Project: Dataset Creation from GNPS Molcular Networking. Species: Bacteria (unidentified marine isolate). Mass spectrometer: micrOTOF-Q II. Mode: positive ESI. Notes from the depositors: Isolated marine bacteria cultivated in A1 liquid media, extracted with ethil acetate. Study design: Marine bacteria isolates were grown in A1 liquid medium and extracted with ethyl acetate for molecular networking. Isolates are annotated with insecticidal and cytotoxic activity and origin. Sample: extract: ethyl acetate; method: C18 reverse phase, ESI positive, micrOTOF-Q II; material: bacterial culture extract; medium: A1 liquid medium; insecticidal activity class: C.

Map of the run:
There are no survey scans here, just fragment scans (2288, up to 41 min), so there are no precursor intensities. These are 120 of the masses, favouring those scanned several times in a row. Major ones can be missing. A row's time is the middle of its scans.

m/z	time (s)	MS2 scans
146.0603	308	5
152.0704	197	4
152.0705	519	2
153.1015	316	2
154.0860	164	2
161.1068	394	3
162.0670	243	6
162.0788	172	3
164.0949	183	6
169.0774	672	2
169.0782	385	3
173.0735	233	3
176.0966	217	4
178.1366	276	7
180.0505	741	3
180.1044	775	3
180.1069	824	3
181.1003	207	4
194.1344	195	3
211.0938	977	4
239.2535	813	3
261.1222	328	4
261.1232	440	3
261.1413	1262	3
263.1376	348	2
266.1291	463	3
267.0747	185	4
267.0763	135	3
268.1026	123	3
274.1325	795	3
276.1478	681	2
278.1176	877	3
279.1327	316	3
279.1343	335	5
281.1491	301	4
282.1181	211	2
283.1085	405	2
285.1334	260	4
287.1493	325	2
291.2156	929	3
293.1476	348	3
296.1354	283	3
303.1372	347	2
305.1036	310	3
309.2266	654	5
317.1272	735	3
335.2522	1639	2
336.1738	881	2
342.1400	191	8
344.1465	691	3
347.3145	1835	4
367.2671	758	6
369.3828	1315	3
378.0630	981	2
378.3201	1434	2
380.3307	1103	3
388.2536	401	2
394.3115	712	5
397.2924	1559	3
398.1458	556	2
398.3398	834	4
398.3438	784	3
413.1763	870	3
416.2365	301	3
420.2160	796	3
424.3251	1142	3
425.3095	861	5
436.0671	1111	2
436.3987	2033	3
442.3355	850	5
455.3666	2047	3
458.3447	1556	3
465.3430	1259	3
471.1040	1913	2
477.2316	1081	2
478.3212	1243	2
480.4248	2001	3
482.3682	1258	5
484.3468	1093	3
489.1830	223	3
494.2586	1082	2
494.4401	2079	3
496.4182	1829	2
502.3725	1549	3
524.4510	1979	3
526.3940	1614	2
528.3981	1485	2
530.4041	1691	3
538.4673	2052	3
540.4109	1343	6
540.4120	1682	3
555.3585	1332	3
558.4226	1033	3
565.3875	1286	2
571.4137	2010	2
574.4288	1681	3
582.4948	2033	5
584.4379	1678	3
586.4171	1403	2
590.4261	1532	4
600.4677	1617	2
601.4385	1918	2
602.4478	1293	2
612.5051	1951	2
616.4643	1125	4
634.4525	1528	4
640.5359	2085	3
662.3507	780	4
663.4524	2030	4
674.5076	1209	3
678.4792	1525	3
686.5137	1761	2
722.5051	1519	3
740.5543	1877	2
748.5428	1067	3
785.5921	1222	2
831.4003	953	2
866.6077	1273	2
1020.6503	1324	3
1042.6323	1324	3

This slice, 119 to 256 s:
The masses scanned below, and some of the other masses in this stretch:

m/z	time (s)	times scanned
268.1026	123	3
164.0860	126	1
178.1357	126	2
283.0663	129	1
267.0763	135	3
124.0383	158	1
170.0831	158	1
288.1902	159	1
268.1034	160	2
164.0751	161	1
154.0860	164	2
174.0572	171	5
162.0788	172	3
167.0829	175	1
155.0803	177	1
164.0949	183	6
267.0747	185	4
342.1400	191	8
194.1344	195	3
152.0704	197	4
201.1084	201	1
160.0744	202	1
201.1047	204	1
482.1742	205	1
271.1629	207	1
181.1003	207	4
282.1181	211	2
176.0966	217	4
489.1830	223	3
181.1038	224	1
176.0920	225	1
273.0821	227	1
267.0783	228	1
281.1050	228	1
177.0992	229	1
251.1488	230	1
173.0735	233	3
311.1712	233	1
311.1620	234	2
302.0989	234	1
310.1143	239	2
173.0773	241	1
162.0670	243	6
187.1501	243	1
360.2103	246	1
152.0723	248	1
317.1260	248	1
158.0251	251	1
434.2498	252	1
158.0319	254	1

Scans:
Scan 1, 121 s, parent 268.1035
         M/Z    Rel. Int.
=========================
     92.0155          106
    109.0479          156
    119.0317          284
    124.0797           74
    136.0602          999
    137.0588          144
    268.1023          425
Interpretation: Likely formula C10H13N5O4 ([M+H]+, ion C10H14N5O4+). (p = 0.98). Class: Purine nucleosides.
Fragment ions: 268.1023 C10H14N5O4+ (precursor) | 109.0479 C3H9O4+ (loss of C7H5N5)

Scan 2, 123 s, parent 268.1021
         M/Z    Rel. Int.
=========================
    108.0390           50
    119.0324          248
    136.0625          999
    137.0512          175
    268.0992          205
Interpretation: Ion formula probably C10H14N5O4+. A better scan would help confirm this. (p = 0.81).
Fragment ions: 119.0324 C4H7O4+ (loss of C6H7N5)
Possible structures for C10H13N5O4 [M+H]+ (probability): Adenosine, Nc1ncnc2c1ncn2C1OC(CO)C(O)C1O (0.08) | 2-(hydroxymethyl)-5-(2-imino-1H-purin-9-yl)oxolane-3,4-diol, N=c1nc2c(c[nH]1)ncn2C1OC(CO)C(O)C1O (0.04) | something else (0.88)

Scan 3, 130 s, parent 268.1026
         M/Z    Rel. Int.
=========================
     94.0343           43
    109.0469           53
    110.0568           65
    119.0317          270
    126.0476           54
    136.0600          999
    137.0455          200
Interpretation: Likely Adenosine, Nc1ncnc2c1ncn2C1OC(CO)C(O)C1O (C10H13N5O4, [M+H]+). (p = 0.81). Class: Purine nucleosides.
Fragment ions: 137.0455 C5H5N4O+ (loss of C5H9NO3)
Possible structures for C10H13N5O4 [M+H]+ (probability): Adenosine, Nc1ncnc2c1ncn2C1OC(CO)C(O)C1O (0.81) | something else (0.19)

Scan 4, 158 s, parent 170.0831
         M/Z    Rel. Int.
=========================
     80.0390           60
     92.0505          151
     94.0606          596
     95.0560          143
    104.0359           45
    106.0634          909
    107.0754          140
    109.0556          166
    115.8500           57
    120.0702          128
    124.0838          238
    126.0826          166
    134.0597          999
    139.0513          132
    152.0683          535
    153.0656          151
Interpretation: Ion formula C8H12NO3+; adduct and structure open. (p = 0.94).
Fragment ions: 152.0683 C8H10NO2+ (loss of H2O) | 134.0597 C8H8NO+ (loss of 2 H2O) | 106.0634 C7H8N+ (loss of CH2O2 + H2O) | 92.0505 C6H6N+ (loss of C2H6O3)

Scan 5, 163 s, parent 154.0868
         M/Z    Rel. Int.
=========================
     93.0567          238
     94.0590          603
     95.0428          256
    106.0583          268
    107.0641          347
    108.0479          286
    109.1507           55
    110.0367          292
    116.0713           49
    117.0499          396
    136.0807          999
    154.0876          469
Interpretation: Ion formula C8H12NO2+; adduct and structure open. A better scan would help confirm this. Much of the strong signal is not assigned to this ion.

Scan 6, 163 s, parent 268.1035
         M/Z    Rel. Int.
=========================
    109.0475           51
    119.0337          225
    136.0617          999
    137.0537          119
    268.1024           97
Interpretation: Likely Adenosine, Nc1ncnc2c1ncn2C1OC(CO)C(O)C1O (C10H13N5O4, [M+H]+). (p = 0.87). Class: Purine nucleosides.
Fragment ions: 268.1024 C10H14N5O4+ (precursor) | 136.0617 C5H6N5+ protonated adenine
Possible structures for C10H13N5O4 [M+H]+ (probability): Adenosine, Nc1ncnc2c1ncn2C1OC(CO)C(O)C1O (0.87) | something else (0.13)

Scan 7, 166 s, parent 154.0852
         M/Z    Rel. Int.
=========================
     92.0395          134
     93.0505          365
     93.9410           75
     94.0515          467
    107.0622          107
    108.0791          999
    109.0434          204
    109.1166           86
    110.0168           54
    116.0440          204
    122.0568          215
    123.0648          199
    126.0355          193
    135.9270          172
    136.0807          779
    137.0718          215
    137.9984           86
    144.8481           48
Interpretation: Ion formula probably C8H12NO2+. A better scan would help confirm this. Much of the strong signal is not assigned to this ion.

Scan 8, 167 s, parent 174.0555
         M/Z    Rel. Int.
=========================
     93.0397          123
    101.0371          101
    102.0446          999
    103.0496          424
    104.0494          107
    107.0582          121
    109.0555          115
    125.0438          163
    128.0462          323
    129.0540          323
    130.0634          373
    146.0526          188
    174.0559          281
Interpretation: Likely formula C10H7NO2 ([M+H]+, ion C10H8NO2+).

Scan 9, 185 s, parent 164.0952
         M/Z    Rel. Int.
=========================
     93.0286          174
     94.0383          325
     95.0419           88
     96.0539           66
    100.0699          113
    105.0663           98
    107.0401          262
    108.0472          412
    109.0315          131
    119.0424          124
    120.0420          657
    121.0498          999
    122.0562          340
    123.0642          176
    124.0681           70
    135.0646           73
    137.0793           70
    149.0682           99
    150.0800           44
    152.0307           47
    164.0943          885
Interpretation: Tentatively 6-dimethylaminopurine, CN(C)c1ncnc2nc[nH]c12 or a related isomer (C7H9N5, [M+H]+). A better scan would help confirm this. (p = 0.52).
Fragment ions: 135.0646 C6H7N4+ (loss of CH3N) | 123.0642 C5H7N4+ (loss of C2H3N) | 121.0498 C5H5N4+ (loss of C2H5N) | 96.0539 C4H6N3+ (loss of C3H4N2) | 94.0383 C4H4N3+ (loss of C3H6N2)
Possible structures for C7H9N5 [M+H]+ (probability): 6-dimethylaminopurine, CN(C)c1ncnc2nc[nH]c12 (0.37) | something else (0.63)

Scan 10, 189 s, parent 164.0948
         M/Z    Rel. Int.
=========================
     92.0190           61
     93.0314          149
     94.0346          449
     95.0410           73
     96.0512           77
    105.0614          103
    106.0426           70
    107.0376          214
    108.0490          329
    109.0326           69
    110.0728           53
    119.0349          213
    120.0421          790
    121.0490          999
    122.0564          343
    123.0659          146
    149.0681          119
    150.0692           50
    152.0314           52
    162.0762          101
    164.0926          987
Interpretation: Likely formula C7H9N5 ([M+H]+, ion C7H10N5+). A better scan would help confirm this. (p = 0.82).
Fragment ions: 164.0926 C7H10N5+ (precursor) | 123.0659 C5H7N4+ (loss of C2H3N) | 121.0490 C5H5N4+ (loss of C2H5N) | 119.0349 C5H3N4+ (loss of C2H7N)
Possible structures for C7H9N5 [M+H]+ (probability): 6-dimethylaminopurine, CN(C)c1ncnc2nc[nH]c12 (0.26) | something else (0.74)

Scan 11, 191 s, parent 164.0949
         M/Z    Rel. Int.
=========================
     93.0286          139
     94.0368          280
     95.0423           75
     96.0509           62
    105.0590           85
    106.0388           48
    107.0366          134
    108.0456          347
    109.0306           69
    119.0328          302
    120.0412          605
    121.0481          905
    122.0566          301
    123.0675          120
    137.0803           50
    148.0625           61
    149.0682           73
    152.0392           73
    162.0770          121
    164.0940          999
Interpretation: Ion formula probably C7H10N5+. A better scan would help confirm this.

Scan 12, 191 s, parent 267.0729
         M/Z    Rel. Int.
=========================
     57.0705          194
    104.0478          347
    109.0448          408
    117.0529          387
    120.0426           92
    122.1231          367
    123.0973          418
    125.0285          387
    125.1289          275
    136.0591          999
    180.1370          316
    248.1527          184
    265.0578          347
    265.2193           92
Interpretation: Fragments with one fitting formula: 117.0529 C5H9O3+, 57.0705 C4H9+.

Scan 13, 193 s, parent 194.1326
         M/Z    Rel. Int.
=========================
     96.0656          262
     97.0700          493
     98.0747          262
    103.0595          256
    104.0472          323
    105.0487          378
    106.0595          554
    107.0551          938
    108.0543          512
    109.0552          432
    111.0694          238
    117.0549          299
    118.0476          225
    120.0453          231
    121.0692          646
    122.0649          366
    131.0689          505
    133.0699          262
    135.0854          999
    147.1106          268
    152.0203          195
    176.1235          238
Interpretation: Unassigned.

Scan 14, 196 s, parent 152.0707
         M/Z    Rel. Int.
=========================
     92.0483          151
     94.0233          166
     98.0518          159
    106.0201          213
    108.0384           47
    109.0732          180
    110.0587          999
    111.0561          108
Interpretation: Likely formula C8H9NO2 ([M+H]+, ion C8H10NO2+). (p = 0.99).
Fragment ions: 110.0587 C6H8NO+ (loss of C2H2O) | 92.0483 C6H6N+ (loss of C2H4O2)
Possible structures for C8H9NO2 [M+H]+ (probability): 3-Acetamidophenol, CC(=O)Nc1cccc(O)c1 (0.21) | something else (0.79)

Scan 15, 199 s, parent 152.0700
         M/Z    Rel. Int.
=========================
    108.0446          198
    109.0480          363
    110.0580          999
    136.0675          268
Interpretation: Likely formula C8H9NO2 ([M+H]+, ion C8H10NO2+). (p = 0.88).
Fragment ions: 110.0580 C6H8NO+ (loss of C2H2O) | 108.0446 C6H6NO+ (loss of C2H4O)
Possible structures for C8H9NO2 [M+H]+ (probability): Acetaminophen, CC(=O)Nc1ccc(O)cc1 (0.30) | 3-Acetamidophenol, CC(=O)Nc1cccc(O)c1 (0.03) | something else (0.67)

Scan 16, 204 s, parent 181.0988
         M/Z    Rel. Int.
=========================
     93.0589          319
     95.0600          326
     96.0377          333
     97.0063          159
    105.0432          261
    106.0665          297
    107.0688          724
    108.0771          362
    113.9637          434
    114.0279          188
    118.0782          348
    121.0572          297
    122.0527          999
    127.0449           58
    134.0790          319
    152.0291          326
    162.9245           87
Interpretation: Mass differences fit C2H5NO2 to 106.0665.

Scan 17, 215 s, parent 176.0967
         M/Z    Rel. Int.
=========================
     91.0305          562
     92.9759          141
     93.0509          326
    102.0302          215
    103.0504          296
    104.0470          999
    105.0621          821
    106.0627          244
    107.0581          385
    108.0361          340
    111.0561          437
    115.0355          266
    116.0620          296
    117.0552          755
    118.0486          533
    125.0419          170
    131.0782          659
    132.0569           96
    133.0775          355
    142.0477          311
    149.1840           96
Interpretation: Fragments with one fitting formula: 111.0561 C5H7N2O+.

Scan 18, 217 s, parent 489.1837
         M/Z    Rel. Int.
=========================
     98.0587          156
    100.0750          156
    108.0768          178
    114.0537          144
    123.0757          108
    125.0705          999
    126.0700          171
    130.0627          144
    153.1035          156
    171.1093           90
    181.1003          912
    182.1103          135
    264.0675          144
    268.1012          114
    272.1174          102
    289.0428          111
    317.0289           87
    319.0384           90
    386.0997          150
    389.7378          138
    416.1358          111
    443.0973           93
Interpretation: Ion formula probably C20H33N4O6S2+. A better scan would help confirm this. (p = 0.78).
Fragment ions: 386.0997 C19H20N3O2S2+ | 319.0384 C11H15N2O5S2+ (loss of C9H18N2O) | 289.0428 C9H13N4O3S2+ | 264.0675 C13H14NO3S+ | 130.0627 C9H8N+ | 125.0705 C6H9N2O+ | 123.0757 C3H11N2O3+ | 114.0537 C5H8NO2+ | 100.0750 C5H10NO+ | 98.0587 C5H8NO+

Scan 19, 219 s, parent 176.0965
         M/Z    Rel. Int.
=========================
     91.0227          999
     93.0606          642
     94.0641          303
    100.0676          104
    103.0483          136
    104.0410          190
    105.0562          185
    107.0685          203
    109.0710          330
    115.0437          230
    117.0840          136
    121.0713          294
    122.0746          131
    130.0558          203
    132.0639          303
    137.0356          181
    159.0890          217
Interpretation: Unknown.

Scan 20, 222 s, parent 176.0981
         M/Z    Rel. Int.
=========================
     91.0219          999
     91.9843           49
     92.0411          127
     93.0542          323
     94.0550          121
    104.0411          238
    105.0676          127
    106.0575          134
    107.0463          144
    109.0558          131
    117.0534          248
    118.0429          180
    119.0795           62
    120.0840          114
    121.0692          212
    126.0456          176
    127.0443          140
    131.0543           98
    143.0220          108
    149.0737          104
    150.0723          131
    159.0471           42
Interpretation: Not annotated.

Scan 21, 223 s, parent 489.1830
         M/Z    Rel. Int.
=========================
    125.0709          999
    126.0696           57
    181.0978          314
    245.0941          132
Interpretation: Ion formula probably C20H33N4O6S2+. (p = 0.81).
Fragment ions: 125.0709 C6H9N2O+

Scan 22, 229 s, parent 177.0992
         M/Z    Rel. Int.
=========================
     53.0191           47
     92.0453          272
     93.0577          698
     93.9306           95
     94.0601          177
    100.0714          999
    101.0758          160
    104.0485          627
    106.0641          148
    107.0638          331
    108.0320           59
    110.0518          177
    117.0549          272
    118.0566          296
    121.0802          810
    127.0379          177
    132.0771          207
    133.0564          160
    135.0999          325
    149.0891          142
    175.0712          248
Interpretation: Mass differences fit CH3NO to 132.0771. Fragments with one fitting formula: 135.0999 C6H15O3+.

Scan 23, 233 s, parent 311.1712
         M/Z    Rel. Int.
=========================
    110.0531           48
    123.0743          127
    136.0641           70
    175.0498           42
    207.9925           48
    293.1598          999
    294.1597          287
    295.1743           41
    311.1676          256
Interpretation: Mass differences fit H2O to 293.1598. Candidate ion formulas, none certain: C14H23N4O4+, score 0.22.

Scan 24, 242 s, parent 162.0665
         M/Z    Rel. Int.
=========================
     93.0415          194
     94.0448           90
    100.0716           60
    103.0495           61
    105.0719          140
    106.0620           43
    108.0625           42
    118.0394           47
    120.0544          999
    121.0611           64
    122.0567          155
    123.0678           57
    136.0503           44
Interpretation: Likely formula C8H7N3O ([M+H]+, ion C8H8N3O+). A better scan would help confirm this. (p = 0.84).
Fragment ions: 136.0503 C6H6N3O+ (loss of C2H2) | 120.0544 C6H6N3+ (loss of C2H2O) | 118.0394 C6H4N3+ (loss of C2H4O)

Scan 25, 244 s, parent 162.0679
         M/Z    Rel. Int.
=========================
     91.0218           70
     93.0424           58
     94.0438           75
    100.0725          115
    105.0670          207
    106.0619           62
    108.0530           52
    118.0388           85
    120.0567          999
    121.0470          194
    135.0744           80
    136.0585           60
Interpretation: Ion formula probably C8H8N3O+. A better scan would help confirm this.

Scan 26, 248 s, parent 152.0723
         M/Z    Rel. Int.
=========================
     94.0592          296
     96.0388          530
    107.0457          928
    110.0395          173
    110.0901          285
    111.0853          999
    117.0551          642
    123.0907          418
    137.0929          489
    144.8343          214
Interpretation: Ion formula probably C8H10NO2+. A better scan would help confirm this. Much of the strong signal is not assigned to this ion.

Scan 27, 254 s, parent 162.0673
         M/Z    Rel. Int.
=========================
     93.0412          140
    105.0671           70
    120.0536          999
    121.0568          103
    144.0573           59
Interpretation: Likely formula C8H7N3O ([M+H]+, ion C8H8N3O+). A better scan would help confirm this. (p = 0.91).
Fragment ions: 120.0536 C6H6N3+ (loss of C2H2O)
Possible structures for C8H7N3O [M+H]+ (probability): 4-Acetylimidazo[4,5-c]pyridine, CC(=O)c1nccc2nc[nH]c12 (0.12) | 1-(7H-pyrrolo[2,3-d]pyrimidin-2-yl)ethanone, CC(=O)c1ncc2cc[nH]c2n1 (0.05) | something else (0.83)

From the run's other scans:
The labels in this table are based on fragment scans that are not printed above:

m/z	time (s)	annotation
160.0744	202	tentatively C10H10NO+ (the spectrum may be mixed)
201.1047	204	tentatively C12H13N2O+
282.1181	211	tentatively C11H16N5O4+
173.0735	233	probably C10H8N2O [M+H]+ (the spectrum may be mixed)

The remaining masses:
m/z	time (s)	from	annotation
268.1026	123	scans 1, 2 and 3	likely Adenosine, C10H13N5O4 [M+H]+
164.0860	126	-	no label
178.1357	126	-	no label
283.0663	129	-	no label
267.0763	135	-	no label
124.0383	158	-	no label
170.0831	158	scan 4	C8H12NO3+
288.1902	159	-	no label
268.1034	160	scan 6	likely Adenosine, C10H13N5O4 [M+H]+
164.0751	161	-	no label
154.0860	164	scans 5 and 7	probably C8H12NO2+ (the spectrum may be mixed)
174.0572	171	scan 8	probably C10H7NO2 [M+H]+
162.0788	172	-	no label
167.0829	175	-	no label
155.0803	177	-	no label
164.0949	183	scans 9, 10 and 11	tentatively 6-dimethylaminopurine or an isomer, C7H9N5 [M+H]+
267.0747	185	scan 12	no label
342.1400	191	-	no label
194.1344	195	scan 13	no label
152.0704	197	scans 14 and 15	probably C8H9NO2 [M+H]+
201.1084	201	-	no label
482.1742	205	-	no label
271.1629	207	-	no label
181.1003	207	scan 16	no label
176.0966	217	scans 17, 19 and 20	no label
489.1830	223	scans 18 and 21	tentatively C20H33N4O6S2+
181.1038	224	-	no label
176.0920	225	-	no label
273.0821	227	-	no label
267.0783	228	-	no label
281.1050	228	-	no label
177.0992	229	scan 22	no label
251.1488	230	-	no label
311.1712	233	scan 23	no label
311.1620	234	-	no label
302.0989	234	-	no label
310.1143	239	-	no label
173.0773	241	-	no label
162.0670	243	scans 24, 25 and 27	probably C8H7N3O [M+H]+
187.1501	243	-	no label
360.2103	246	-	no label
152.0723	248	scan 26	tentatively C8H10NO2+ (the spectrum may be mixed)
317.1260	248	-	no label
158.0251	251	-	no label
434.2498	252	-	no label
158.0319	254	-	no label